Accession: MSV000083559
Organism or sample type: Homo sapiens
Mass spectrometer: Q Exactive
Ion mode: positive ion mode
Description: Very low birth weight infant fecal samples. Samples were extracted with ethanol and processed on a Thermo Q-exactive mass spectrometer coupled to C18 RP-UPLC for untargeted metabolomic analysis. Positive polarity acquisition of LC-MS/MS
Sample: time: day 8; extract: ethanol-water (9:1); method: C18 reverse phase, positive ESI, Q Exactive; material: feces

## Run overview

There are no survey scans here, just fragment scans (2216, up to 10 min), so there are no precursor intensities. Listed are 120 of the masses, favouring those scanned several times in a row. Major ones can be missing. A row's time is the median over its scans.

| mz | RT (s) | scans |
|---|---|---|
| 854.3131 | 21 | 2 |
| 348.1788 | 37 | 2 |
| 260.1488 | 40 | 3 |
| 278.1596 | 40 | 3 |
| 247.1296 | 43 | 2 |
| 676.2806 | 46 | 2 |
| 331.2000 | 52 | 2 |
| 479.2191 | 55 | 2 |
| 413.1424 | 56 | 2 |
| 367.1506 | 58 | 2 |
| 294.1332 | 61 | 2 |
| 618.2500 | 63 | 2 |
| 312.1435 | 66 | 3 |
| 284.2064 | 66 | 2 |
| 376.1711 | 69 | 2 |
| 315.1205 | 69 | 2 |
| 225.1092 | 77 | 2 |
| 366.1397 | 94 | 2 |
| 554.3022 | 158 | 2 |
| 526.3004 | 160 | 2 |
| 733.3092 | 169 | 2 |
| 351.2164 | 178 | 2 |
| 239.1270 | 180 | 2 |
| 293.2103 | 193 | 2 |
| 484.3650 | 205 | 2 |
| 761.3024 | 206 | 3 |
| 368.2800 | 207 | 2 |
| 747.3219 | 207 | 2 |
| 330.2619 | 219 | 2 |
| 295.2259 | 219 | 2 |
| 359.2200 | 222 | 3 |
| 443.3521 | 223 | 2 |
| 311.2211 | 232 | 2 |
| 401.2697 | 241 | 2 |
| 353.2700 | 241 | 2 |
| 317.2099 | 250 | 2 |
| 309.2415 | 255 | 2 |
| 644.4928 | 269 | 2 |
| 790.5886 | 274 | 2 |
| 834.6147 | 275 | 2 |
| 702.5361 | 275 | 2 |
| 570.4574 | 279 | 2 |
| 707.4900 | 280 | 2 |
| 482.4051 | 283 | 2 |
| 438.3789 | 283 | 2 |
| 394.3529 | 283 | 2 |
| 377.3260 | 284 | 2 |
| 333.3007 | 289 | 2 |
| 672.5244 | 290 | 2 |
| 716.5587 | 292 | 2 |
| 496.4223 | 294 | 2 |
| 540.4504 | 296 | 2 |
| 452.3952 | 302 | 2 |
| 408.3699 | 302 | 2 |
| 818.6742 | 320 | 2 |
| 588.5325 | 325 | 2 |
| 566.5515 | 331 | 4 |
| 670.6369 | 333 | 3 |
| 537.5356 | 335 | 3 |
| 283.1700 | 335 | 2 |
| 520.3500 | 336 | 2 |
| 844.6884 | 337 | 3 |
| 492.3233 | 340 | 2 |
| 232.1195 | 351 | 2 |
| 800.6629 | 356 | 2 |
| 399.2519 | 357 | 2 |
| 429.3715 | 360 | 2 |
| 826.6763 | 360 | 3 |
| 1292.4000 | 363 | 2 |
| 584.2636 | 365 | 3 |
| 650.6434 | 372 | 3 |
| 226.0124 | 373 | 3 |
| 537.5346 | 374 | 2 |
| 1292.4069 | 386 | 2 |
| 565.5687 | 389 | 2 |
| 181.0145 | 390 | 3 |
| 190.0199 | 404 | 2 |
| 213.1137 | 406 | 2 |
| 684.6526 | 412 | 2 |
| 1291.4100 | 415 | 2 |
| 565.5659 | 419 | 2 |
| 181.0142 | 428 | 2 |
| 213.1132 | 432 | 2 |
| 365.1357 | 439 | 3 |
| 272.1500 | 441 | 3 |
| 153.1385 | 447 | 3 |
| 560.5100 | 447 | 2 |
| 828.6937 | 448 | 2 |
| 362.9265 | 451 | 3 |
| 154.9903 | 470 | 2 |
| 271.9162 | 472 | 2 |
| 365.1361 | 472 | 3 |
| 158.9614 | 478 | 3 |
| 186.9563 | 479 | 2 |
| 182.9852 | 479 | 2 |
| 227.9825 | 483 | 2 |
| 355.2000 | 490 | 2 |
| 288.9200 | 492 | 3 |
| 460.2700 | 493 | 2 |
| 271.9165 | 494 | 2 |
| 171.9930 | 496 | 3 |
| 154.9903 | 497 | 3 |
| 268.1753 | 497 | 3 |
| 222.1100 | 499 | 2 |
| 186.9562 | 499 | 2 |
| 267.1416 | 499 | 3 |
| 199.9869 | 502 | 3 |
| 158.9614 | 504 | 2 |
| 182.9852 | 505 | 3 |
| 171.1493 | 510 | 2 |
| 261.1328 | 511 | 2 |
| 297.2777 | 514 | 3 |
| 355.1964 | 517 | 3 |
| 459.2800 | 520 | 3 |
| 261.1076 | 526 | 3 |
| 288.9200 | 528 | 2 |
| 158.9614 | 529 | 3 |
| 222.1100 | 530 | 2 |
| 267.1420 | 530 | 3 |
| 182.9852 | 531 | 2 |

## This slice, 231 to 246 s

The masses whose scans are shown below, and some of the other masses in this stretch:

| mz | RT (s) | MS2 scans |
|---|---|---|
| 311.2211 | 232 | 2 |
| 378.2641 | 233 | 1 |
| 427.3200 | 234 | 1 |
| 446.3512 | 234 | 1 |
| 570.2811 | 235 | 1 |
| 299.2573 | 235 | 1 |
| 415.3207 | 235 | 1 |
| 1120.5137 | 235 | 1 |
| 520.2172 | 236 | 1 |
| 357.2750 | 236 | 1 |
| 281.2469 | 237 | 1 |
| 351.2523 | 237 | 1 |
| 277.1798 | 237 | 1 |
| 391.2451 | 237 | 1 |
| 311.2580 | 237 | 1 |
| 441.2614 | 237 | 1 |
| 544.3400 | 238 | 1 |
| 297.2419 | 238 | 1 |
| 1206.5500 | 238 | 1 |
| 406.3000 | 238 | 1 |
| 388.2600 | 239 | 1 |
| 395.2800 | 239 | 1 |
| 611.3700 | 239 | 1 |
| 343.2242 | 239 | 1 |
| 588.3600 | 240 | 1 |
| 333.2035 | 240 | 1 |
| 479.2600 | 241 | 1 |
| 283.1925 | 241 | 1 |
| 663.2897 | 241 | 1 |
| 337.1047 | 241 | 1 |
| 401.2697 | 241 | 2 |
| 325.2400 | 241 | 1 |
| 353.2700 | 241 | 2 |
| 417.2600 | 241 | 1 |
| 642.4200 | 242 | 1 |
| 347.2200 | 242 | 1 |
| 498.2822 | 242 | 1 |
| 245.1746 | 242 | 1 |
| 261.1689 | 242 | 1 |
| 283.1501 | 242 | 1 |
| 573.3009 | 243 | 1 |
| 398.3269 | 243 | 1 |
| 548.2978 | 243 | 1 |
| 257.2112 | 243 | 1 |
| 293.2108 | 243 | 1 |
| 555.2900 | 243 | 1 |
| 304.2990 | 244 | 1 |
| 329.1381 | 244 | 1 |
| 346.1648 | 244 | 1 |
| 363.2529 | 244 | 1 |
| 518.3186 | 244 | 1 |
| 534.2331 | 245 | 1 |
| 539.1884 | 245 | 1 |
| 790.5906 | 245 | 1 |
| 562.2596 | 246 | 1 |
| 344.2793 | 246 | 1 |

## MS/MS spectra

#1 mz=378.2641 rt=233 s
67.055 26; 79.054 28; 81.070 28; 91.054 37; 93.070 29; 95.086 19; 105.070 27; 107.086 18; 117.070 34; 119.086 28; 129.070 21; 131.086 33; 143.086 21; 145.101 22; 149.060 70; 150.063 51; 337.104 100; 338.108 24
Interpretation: Ion C22H36NO4+, likely [M+NH4]+ of C22H32O4; structure open.
Fragment ions: 67.055 C5H7+; 79.054 C6H7+; 81.070 C6H9+; 91.054 C7H7+; 93.070 C7H9+; 95.086 C7H11+; 105.070 C8H9+; 107.086 C8H11+; 117.070 C9H9+; 119.086 C9H11+; 129.070 C10H9+; 131.086 C10H11+; 143.086 C11H11+; 145.101 C11H13+; 149.060 C9H9O2+

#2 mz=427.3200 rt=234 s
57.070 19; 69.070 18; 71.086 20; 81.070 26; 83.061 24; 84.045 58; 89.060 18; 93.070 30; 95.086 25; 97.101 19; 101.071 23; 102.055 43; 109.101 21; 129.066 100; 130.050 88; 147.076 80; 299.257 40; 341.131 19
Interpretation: Ion C23H43N2O5+, likely [M+H]+ of C23H42N2O5; structure open. Likely class: Carboxylic acids and derivatives.
Fragment ions: 57.070 C4H9+; 69.070 C5H9+; 71.086 C5H11+; 81.070 C6H9+; 83.061 C4H7N2+; 84.045 C4H6NO+; 93.070 C7H9+; 95.086 C7H11+; 97.101 C7H13+; 101.071 C4H9N2O+; 102.055 C4H8NO2+; 109.101 C8H13+; 129.066 C5H9N2O2+; 130.050 C5H8NO3+; 147.076 C5H11N2O3+; 299.257 C18H35O3+ (C5H8N2O2 lost)

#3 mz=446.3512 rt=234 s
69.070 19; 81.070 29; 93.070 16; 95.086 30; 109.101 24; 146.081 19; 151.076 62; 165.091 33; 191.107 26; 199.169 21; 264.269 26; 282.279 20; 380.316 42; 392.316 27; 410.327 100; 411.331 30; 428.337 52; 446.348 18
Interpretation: Ion C24H48NO6+, likely [M+H]+ of C24H47NO6; structure open.
Fragment ions: 69.070 C5H9+; 81.070 C6H9+; 93.070 C7H9+; 95.086 C7H11+; 109.101 C8H13+; 146.081 C6H12NO3+; 151.076 C9H11O2+; 165.091 C10H13O2+; 191.107 C12H15O2+; 199.169 C12H23O2+; 264.269 C18H34N+ (C6H14O6 lost); 282.279 C18H36NO+ (C6H12O5 lost); 380.316 C23H42NO3+; 392.316 C24H42NO3+ (3 H2O lost); 410.327 C24H44NO4+ (2 H2O lost); 428.337 C24H46NO5+ (H2O lost); 446.348 precursor

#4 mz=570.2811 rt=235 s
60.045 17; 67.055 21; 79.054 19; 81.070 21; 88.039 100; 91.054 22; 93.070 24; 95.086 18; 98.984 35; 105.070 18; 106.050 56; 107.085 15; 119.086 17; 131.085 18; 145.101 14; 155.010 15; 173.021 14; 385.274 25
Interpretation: A weak lead: LPS 22:6, C28H44NO9P, [M+H]+.
Fragment ions: 60.045 C2H6NO+; 67.055 C5H7+; 79.054 C6H7+; 81.070 C6H9+; 88.039 C3H6NO2+; 91.054 C7H7+; 93.070 C7H9+; 95.086 C7H11+; 98.984 H4O4P+; 105.070 C8H9+; 106.050 C3H8NO3+; 107.085 C8H11+; 119.086 C9H11+; 131.085 C10H11+; 145.101 C11H13+; 155.010 C3H8O5P+; 173.021 C3H10O6P+

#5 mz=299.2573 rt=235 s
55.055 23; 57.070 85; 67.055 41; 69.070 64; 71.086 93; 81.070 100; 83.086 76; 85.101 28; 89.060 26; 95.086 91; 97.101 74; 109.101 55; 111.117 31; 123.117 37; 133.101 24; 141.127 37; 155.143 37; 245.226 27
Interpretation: Ion C18H35O3+, likely [M+H]+ of C18H34O3; structure open. Likely class: Fatty Acyls.
Candidates for C18H34O3 [M+H]+, with the chance of each: 9-Oxooctadecanoic acid, CCCCCCCCCC(=O)CCCCCCCC(=O)O 0.46; 10-Oxooctadecanoic acid, CCCCCCCCC(=O)CCCCCCCCC(=O)O 0.05; FA 18:1+1O, CCCCCCCCC1OC1CCCCCCCC(=O)O 0.04; none of these 0.45
Fragment ions: 55.055 C4H7+; 57.070 C4H9+; 67.055 C5H7+; 69.070 C5H9+; 71.086 C5H11+; 81.070 C6H9+; 83.086 C6H11+; 85.101 C6H13+; 95.086 C7H11+; 97.101 C7H13+; 109.101 C8H13+ (C10H22O3 lost); 111.117 C8H15+ (C10H20O3 lost); 123.117 C9H15+ (C9H20O3 lost); 133.101 C10H13+; 141.127 C9H17O+ (C9H18O2 lost); 155.143 C10H19O+ (C8H16O2 lost); 245.226 C18H29+ (3 H2O lost)

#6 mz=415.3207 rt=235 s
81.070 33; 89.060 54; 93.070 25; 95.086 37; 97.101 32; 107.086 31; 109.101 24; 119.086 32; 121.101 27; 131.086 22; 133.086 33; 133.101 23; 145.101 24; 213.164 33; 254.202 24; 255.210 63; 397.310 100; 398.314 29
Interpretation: Ion C27H43O3+, likely [M+H-2H2O]+ of C27H46O5; structure open. Likely class: Steroids and steroid derivatives.
Candidates for C27H46O5 [M+H-2H2O]+, with the chance of each: CC(CCCC(C)C1C(O)CC2C3C(O)CC4CC(O)CCC4(C)C3CCC21C)C(=O)O 0.22; trihydroxycholestanoic acid, CC(CCCC(C)C1CCC2C3C(O)CC4CC(O)CCC4(C)C3CC(O)C12C)C(=O)O 0.11; CC(CCCC(C)C1CC(O)C2C3C(O)CC4CC(O)CCC4(C)C3CCC12C)C(=O)O 0.05; 1beta,3alpha,7alpha-trihydroxy-5beta-cholestan-26-oic acid, CC(CCCC(C)C1CCC2C3C(O)CC4CC(O)CC(O)C4(C)C3CCC12C)C(=O)O 0.03; none of these 0.59
Fragment ions: 81.070 C6H9+; 93.070 C7H9+; 95.086 C7H11+; 97.101 C7H13+; 107.086 C8H11+; 109.101 C8H13+; 119.086 C9H11+; 121.101 C9H13+; 131.086 C10H11+; 133.101 C10H13+; 145.101 C11H13+; 213.164 C16H21+; 254.202 C19H26+•; 255.210 C19H27+ (C8H16O3 lost); 397.310 C27H41O2+ (H2O lost)

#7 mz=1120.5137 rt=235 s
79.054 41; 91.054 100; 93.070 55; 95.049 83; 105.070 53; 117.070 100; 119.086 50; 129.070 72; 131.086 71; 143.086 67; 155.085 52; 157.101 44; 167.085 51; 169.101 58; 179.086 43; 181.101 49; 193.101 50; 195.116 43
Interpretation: By mass alone: 169.101 C13H13+, 157.101 C12H13+, 155.085 C12H11+, 143.086 C11H11+, 131.086 C10H11+, 129.070 C10H9+, 119.086 C9H11+, 117.070 C9H9+, 105.070 C8H9+, 93.070 C7H9+, 91.054 C7H7+, 79.054 C6H7+. Possible markers: 91.054 (benzyl or tropylium). Formula: undetermined. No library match.

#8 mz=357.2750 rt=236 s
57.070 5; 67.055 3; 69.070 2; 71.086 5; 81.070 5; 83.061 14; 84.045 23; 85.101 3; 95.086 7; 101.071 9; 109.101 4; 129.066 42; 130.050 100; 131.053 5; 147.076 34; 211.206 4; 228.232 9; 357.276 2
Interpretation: C19H36N2O4, seen as [M+H]+. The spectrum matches Gln-C14:0, CCCCCCCCCCCCCC(=O)NC(CCC(N)=O)C(=O)O (MSI level 2). Chain isomers are possible.
Fragment ions: 81.070 C6H9+; 83.061 C4H7N2+; 84.045 C4H6NO+; 85.101 C6H13+; 95.086 C7H11+; 101.071 C4H9N2O+; 109.101 C8H13+; 129.066 C5H9N2O2+; 130.050 C5H8NO3+; 147.076 C5H11N2O3+; 211.206 C14H27O+ (C5H10N2O3 lost); 228.232 C14H30NO+ (C5H7NO3 lost); 357.276 precursor

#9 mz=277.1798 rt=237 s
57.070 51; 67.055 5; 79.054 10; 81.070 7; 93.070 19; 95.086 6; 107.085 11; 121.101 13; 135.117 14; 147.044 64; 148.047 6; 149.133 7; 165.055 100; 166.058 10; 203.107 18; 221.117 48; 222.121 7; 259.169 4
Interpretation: [M+H]+ of C17H24O3; best candidate, uncertain: 3,5-Di-tert-butyl-4-hydroxycinnamic acid, (E)-, CC(C)(C)c1cc(C=CC(=O)O)cc(C(C)(C)C)c1O. Likely class: Cinnamic acids and derivatives.
Candidates for C17H24O3 [M+H]+, with the chance of each: 3,5-Di-tert-butyl-4-hydroxycinnamic acid, (E)-, CC(C)(C)c1cc(C=CC(=O)O)cc(C(C)(C)C)c1O 0.69; 6,8-ditert-butyl-2-hydroxy-2,3-dihydrochromen-4-one, CC(C)(C)c1cc2c(c(C(C)(C)C)c1)OC(O)CC2=O 0.04; none of these 0.27
Fragment ions: 57.070 C4H9+; 67.055 C5H7+; 79.054 C6H7+ (C11H18O3 lost); 81.070 C6H9+ (C11H16O3 lost); 93.070 C7H9+ (C10H16O3 lost); 95.086 C7H11+ (C10H14O3 lost); 107.085 C8H11+ (C9H14O3 lost); 121.101 C9H13+ (C8H12O3 lost); 135.117 C10H15+ (C7H10O3 lost); 147.044 C9H7O2+ (C8H18O lost); 149.133 C11H17+ (C6H8O3 lost); 165.055 C9H9O3+ (C8H16 lost); 203.107 C13H15O2+ (C4H10O lost); 221.117 C13H17O3+ (C4H8 lost); 259.169 C17H23O2+ (H2O lost)

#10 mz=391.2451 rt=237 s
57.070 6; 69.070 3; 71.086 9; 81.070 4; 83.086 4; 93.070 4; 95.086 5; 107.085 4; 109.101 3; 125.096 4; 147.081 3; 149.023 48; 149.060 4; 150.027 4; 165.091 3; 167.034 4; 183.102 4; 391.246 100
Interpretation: Best ion formula, uncertain: C21H36NaO5+.
Fragment ions: 57.070 C4H9+; 69.070 C5H9+; 71.086 C5H11+; 81.070 C6H9+; 83.086 C6H11+; 93.070 C7H9+; 95.086 C7H11+; 107.085 C8H11+; 109.101 C8H13+; 125.096 C8H13O+; 147.081 C10H11O+; 149.023 C8H5O3+; 149.060 C9H9O2+; 165.091 C10H13O2+; 167.034 C8H7O4+; 183.102 C10H15O3+; 391.246 precursor

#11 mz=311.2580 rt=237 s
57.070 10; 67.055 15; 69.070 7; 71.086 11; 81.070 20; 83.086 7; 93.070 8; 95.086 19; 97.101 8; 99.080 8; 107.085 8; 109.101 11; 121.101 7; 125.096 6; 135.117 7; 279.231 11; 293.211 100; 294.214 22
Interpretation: Ion formula C19H35O3+; adduct and structure open. Some main peaks are unassigned, so the spectrum may be mixed.

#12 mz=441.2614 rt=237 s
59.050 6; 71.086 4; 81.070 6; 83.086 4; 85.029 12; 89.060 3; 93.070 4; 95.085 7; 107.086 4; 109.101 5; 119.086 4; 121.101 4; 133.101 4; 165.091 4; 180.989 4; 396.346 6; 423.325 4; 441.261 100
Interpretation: Best ion formula, uncertain: C25H38NaO5+. Another ion of the same compound would help confirm this.
Fragment ions: 59.050 C3H7O+; 71.086 C5H11+; 81.070 C6H9+; 83.086 C6H11+; 85.029 C4H5O2+; 93.070 C7H9+; 95.085 C7H11+; 107.086 C8H11+; 109.101 C8H13+; 119.086 C9H11+; 121.101 C9H13+; 133.101 C10H13+; 165.091 C10H13O2+; 441.261 precursor

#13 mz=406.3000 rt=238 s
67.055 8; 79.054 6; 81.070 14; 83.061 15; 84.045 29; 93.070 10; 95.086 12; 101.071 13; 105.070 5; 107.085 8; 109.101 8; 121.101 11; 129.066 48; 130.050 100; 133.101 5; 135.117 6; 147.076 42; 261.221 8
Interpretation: By mass alone: 135.117 C10H15+, 133.101 C10H13+, 130.050 C5H8NO3+, 129.066 C5H9N2O2+, 121.101 C9H13+, 109.101 C8H13+, 107.085 C8H11+, 105.070 C8H9+, 101.071 C4H9N2O+, 95.086 C7H11+, 93.070 C7H9+, 84.045 C4H6NO+, 83.061 C4H7N2+, 81.070 C6H9+, 79.054 C6H7+, 67.055 C5H7+. Possible markers: 84.045 (glutamate or glutamine fragment). Formula: undetermined. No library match.

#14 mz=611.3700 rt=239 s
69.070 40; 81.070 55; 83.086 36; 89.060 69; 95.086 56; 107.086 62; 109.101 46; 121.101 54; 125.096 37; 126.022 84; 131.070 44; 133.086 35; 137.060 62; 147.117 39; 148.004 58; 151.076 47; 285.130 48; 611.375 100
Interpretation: By mass alone: 147.117 C11H15+, 121.101 C9H13+, 109.101 C8H13+, 107.086 C8H11+, 95.086 C7H11+, 89.060 C4H9O2+, 83.086 C6H11+, 81.070 C6H9+, 69.070 C5H9+. Possible markers: 89.060 (polyethylene glycol unit). Formula: undetermined. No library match.

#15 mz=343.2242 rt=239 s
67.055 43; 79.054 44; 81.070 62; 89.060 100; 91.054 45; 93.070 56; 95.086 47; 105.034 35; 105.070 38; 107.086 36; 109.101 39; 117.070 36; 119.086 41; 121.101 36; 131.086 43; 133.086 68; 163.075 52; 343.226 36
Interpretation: Best ion formula, uncertain: C20H32NaO3+.
Fragment ions: 67.055 C5H7+; 79.054 C6H7+; 81.070 C6H9+; 91.054 C7H7+; 93.070 C7H9+; 95.086 C7H11+; 105.034 C7H5O+; 105.070 C8H9+; 107.086 C8H11+; 109.101 C8H13+; 117.070 C9H9+; 119.086 C9H11+; 121.101 C9H13+; 131.086 C10H11+; 163.075 C10H11O2+ (C10H21NaO lost); 343.226 precursor

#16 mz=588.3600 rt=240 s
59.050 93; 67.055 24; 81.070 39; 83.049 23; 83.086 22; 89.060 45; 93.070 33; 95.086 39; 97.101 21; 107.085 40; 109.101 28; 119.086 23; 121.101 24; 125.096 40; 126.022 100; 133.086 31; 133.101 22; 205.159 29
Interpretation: By mass alone: 133.101 C10H13+, 121.101 C9H13+, 119.086 C9H11+, 109.101 C8H13+, 107.085 C8H11+, 97.101 C7H13+, 95.086 C7H11+, 93.070 C7H9+, 89.060 C4H9O2+, 83.086 C6H11+, 81.070 C6H9+, 67.055 C5H7+, 59.050 C3H7O+. Possible markers: 89.060 (polyethylene glycol unit). Formula: undetermined. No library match.

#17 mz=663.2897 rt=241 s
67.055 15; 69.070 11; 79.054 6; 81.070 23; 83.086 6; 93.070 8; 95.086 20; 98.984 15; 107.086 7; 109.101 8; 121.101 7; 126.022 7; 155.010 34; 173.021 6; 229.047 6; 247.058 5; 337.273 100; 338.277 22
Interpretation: By mass alone: 121.101 C9H13+, 109.101 C8H13+, 107.086 C8H11+, 95.086 C7H11+, 93.070 C7H9+, 83.086 C6H11+, 81.070 C6H9+, 79.054 C6H7+, 69.070 C5H9+, 67.055 C5H7+. Formula: undetermined. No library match.

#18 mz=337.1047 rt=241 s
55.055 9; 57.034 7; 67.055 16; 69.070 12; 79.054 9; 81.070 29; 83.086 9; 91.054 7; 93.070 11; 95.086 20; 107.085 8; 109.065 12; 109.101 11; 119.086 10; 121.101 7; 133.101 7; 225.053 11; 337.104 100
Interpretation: Ion C18H18NaO5+, likely [M+Na]+ of C18H18O5; structure open.
Fragment ions: 55.055 C4H7+; 57.034 C3H5O+; 67.055 C5H7+; 69.070 C5H9+; 79.054 C6H7+; 81.070 C6H9+; 83.086 C6H11+; 91.054 C7H7+; 93.070 C7H9+; 95.086 C7H11+; 107.085 C8H11+; 109.065 C7H9O+; 109.101 C8H13+; 119.086 C9H11+; 121.101 C9H13+; 133.101 C10H13+; 225.053 C12H10NaO3+ (C6H8O2 lost); 337.104 precursor

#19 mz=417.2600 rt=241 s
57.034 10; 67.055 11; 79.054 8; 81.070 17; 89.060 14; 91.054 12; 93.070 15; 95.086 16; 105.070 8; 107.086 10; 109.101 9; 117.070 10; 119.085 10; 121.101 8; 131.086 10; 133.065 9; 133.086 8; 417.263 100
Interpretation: Ion formula C23H38NaO5+; adduct and structure open. Another ion of the same compound would help confirm this.
Fragment ions: 57.034 C3H5O+; 67.055 C5H7+; 79.054 C6H7+; 81.070 C6H9+; 91.054 C7H7+; 93.070 C7H9+; 95.086 C7H11+; 105.070 C8H9+; 107.086 C8H11+; 109.101 C8H13+; 117.070 C9H9+; 119.085 C9H11+; 121.101 C9H13+; 131.086 C10H11+; 133.065 C9H9O+; 417.263 precursor

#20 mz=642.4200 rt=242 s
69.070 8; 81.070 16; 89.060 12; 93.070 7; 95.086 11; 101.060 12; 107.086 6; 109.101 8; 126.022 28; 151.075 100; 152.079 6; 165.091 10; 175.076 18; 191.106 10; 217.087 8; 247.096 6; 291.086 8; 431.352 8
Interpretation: Ion C34H60NO10+, likely [M+NH4]+ of C34H56O10; structure open.
Fragment ions: 69.070 C5H9+; 81.070 C6H9+; 93.070 C7H9+; 95.086 C7H11+; 101.060 C5H9O2+; 107.086 C8H11+; 109.101 C8H13+; 151.075 C9H11O2+; 165.091 C10H13O2+; 175.076 C11H11O2+; 191.106 C12H15O2+; 217.087 C13H13O3+; 247.096 C14H15O4+; 291.086 C15H15O6+; 431.352 C28H47O3+

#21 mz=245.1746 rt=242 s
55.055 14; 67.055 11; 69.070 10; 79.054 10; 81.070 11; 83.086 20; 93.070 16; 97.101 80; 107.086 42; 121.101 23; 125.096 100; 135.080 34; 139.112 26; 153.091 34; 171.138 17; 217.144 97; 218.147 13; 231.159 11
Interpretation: Likely Diethyl azelate, CCOC(=O)CCCCCCCC(=O)OCC (C13H24O4, [M+H]+). Likely class: Fatty Acyls.
Candidates for C13H24O4 [M+H]+, with the chance of each: Diethyl azelate, CCOC(=O)CCCCCCCC(=O)OCC 0.79; none of these 0.21
Fragment ions: 55.055 C4H7+ (C9H18O4 lost); 67.055 C5H7+ (C8H18O4 lost); 69.070 C5H9+ (C8H16O4 lost); 79.054 C6H7+; 81.070 C6H9+ (C7H16O4 lost); 83.086 C6H11+ (C7H14O4 lost); 93.070 C7H9+; 97.101 C7H13+ (C6H12O4 lost); 107.086 C8H11+; 121.101 C9H13+; 125.096 C8H13O+ (C5H12O3 lost); 139.112 C9H15O+ (C4H10O3 lost); 171.138 C10H19O2+ from *CCCCCCCC(=O)OCC; 217.144 C11H21O4+ (C2H4 lost); 231.159 C12H23O4+ (CH2 lost)

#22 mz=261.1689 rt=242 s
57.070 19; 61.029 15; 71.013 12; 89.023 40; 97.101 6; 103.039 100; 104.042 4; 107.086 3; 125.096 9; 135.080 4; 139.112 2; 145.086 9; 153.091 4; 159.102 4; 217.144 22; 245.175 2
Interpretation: Ion C13H25O5+, likely [M+H]+ of C13H24O5; structure open.
Fragment ions: 57.070 C4H9+; 61.029 C2H5O2+; 71.013 C3H3O2+ (C10H22O3 lost); 89.023 C3H5O3+ (C10H20O2 lost); 97.101 C7H13+ (C6H12O5 lost); 103.039 C4H7O3+ (C9H18O2 lost); 125.096 C8H13O+ (C5H12O4 lost); 145.086 C7H13O3+ (C6H12O2 lost); 217.144 C11H21O4+ (C2H4O lost)

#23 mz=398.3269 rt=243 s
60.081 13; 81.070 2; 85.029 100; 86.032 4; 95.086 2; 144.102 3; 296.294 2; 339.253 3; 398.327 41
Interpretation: Level 3: CAR 16:1 | C23H43NO4 | [M+H]+. Double-bond position and branching are not determined.
Fragment ions: 60.081 C3H10N+; 85.029 C4H5O2+; 398.327 precursor

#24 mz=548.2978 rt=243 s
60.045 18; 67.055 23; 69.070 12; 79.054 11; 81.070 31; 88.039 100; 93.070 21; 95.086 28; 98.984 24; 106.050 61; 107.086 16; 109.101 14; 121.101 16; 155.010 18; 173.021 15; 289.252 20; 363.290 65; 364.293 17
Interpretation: Ion C26H47NO9P+, likely [M+H]+ of C26H46NO9P; structure open. Likely class: Glycerophospholipids.
Fragment ions: 60.045 C2H6NO+; 67.055 C5H7+; 69.070 C5H9+; 79.054 C6H7+; 81.070 C6H9+; 88.039 C3H6NO2+; 93.070 C7H9+; 95.086 C7H11+; 98.984 H4O4P+; 106.050 C3H8NO3+; 107.086 C8H11+; 109.101 C8H13+; 121.101 C9H13+; 155.010 C3H8O5P+; 173.021 C3H10O6P+; 289.252 C20H33O+; 363.290 C23H39O3+ (C3H8NO6P lost)

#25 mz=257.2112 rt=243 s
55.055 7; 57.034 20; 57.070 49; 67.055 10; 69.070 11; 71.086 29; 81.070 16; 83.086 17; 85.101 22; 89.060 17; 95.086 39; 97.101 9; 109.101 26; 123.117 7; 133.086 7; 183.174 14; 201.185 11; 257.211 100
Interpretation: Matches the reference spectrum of MG 12:0: C15H30O4, ion [M+H-H2O]+. The spectrum gives chain length, not branching or attachment site.
Fragment ions: 55.055 C4H7+; 57.034 C3H5O+; 57.070 C4H9+; 67.055 C5H7+ (C10H22O3 lost); 69.070 C5H9+ (C10H20O3 lost); 71.086 C5H11+ (C10H18O3 lost); 81.070 C6H9+ (C9H20O3 lost); 83.086 C6H11+ (C9H18O3 lost); 85.101 C6H13+ (C9H16O3 lost); 95.086 C7H11+ (C8H18O3 lost); 97.101 C7H13+ (C8H16O3 lost); 109.101 C8H13+ (C7H16O3 lost); 123.117 C9H15+ (C6H14O3 lost); 183.174 C12H23O+ (C3H6O2 lost); 201.185 C12H25O2+ (C3H4O lost); 257.211 precursor

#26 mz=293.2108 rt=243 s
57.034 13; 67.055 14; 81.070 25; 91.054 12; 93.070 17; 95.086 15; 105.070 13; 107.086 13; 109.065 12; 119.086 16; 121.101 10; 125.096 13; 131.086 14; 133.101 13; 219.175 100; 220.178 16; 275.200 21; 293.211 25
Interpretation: Ion formula C18H29O3+; adduct and structure open.
Fragment ions: 57.034 C3H5O+; 67.055 C5H7+; 81.070 C6H9+; 91.054 C7H7+; 93.070 C7H9+; 95.086 C7H11+ (C11H18O3 lost); 105.070 C8H9+ (C10H20O3 lost); 107.086 C8H11+ (C10H18O3 lost); 109.065 C7H9O+ (C11H20O2 lost); 119.086 C9H11+ (C9H18O3 lost); 121.101 C9H13+ (C9H16O3 lost); 125.096 C8H13O+ (C10H16O2 lost); 131.086 C10H11+ (C8H18O3 lost); 133.101 C10H13+ (C8H16O3 lost); 219.175 C15H23O+ (C3H6O2 lost); 275.200 C18H27O2+ (H2O lost); 293.211 precursor

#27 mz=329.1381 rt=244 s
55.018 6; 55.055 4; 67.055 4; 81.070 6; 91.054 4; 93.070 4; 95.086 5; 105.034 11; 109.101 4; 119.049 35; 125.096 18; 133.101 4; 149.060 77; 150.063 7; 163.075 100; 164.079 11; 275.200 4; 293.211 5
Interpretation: Ion C19H21O5+, likely [M+H]+ of C19H20O5; structure open.
Fragment ions: 55.018 C3H3O+; 55.055 C4H7+; 81.070 C6H9+; 95.086 C7H11+; 105.034 C7H5O+; 109.101 C8H13+; 119.049 C8H7O+; 125.096 C8H13O+; 149.060 C9H9O2+ (C10H12O3 lost); 163.075 C10H11O2+ (C9H10O3 lost)

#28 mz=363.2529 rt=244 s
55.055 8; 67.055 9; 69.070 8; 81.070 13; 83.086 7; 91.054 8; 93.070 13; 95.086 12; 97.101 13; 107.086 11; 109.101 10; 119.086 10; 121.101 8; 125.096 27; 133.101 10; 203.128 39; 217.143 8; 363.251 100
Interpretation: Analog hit: FA 18:3;O2 | [M+H-H2O]+ | delta +70.0419 | +C4H6O. Ion formula C22H35O4+. Treat the relationship as a lead only.
Fragment ions: 55.055 C4H7+; 67.055 C5H7+; 69.070 C5H9+; 81.070 C6H9+; 83.086 C6H11+; 91.054 C7H7+; 93.070 C7H9+; 95.086 C7H11+; 97.101 C7H13+; 107.086 C8H11+; 109.101 C8H13+; 119.086 C9H11+; 121.101 C9H13+; 125.096 C8H13O+; 133.101 C10H13+; 363.251 precursor

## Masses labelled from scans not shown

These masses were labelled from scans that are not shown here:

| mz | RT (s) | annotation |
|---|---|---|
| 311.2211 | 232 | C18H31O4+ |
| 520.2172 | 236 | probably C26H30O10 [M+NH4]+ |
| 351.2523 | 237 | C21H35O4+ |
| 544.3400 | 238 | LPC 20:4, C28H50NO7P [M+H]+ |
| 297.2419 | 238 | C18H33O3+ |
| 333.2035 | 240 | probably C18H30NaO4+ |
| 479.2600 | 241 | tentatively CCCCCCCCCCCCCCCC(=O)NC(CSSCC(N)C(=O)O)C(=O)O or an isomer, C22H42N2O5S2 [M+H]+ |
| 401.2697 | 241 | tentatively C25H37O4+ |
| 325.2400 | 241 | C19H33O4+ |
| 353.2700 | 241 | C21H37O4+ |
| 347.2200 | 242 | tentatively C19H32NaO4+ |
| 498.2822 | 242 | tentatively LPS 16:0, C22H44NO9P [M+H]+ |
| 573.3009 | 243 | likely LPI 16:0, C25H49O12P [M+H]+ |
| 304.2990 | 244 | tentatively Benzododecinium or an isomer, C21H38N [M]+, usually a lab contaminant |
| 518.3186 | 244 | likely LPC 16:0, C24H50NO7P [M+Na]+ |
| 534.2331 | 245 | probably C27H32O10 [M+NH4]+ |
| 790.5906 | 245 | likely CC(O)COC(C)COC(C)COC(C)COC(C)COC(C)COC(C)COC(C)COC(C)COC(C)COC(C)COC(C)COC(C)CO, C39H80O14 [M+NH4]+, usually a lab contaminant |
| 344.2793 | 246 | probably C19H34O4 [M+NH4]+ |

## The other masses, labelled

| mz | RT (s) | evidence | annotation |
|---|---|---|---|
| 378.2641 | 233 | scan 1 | probably C22H32O4 [M+NH4]+ |
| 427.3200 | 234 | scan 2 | probably C23H42N2O5 [M+H]+ |
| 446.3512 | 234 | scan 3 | probably C24H47NO6 [M+H]+ |
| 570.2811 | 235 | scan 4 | tentatively LPS 22:6, C28H44NO9P [M+H]+ |
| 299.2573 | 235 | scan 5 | probably C18H34O3 [M+H]+ |
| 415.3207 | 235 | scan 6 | probably C27H46O5 [M+H-2H2O]+ |
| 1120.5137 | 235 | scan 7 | no label |
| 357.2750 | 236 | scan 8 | putatively Gln-C14:0 or an isomer, C19H36N2O4 [M+H]+ |
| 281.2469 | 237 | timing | probably [M+H-H2O]+ of the molecule that gives 299.2573 (C18H34O3) |
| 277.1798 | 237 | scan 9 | tentatively 3,5-Di-tert-butyl-4-hydroxycinnamic acid, (E)-, C17H24O3 [M+H]+, usually a lab contaminant |
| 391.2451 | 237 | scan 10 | tentatively C21H36NaO5+ |
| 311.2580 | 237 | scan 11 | probably C19H35O3+ (the spectrum may be mixed) |
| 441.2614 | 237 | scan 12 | tentatively C25H38NaO5+ |
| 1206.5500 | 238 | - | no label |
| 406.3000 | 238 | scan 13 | no label |
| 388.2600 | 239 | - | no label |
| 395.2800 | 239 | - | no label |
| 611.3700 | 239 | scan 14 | no label |
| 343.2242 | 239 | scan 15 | tentatively C20H32NaO3+ |
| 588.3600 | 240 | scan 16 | no label |
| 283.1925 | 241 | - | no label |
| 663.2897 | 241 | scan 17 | no label |
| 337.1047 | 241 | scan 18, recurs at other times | probably C18H18O5 [M+Na]+ (perhaps background, or a peak's tail) |
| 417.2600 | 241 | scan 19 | probably C23H38NaO5+ |
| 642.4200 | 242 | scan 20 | probably C34H56O10 [M+NH4]+ |
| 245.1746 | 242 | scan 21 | likely Diethyl azelate, C13H24O4 [M+H]+, usually a lab contaminant |
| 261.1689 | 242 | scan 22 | probably C13H24O5 [M+H]+ |
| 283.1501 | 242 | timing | probably [M+Na]+ of the molecule that gives 261.1689 (C13H24O5) |
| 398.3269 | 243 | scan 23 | CAR 16:1, C23H43NO4 [M+H]+ |
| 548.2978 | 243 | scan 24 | probably C26H46NO9P [M+H]+ |
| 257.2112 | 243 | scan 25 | putatively MG 12:0, C15H30O4 [M+H-H2O]+ |
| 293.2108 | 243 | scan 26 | C18H29O3+ |
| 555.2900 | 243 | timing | probably [M+H-H2O]+ of the molecule that gives 573.3009 (likely LPI 16:0) |
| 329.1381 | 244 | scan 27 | probably C19H20O5 [M+H]+ |
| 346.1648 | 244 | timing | probably [M+NH4]+ of the molecule that gives 329.1381 (C19H20O5) |
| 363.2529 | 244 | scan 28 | C22H35O4+ |
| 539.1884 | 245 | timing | probably [M+Na]+ of the molecule that gives 534.2331 (C27H32O10) |
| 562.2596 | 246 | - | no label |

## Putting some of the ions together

- At 235 s, 2 masses probably come from one molecule, C18H34O3: 299.2573 [M+H]+ and 281.2469 [M+H-H2O]+.
- At 242 s, 2 masses probably come from one molecule, C13H24O5: 261.1689 [M+H]+ and 283.1501 [M+Na]+.
- At 243 s, 2 masses probably come from one molecule, likely LPI 16:0 (C25H49O12P): 573.3009 [M+H]+ and 555.2900 [M+H-H2O]+.
- At 244 s, 2 masses probably come from one molecule, C19H20O5: 329.1381 [M+H]+ and 346.1648 [M+NH4]+.
- At 245 s, 2 masses probably come from one molecule, C27H32O10: 534.2331 [M+NH4]+ and 539.1884 [M+Na]+.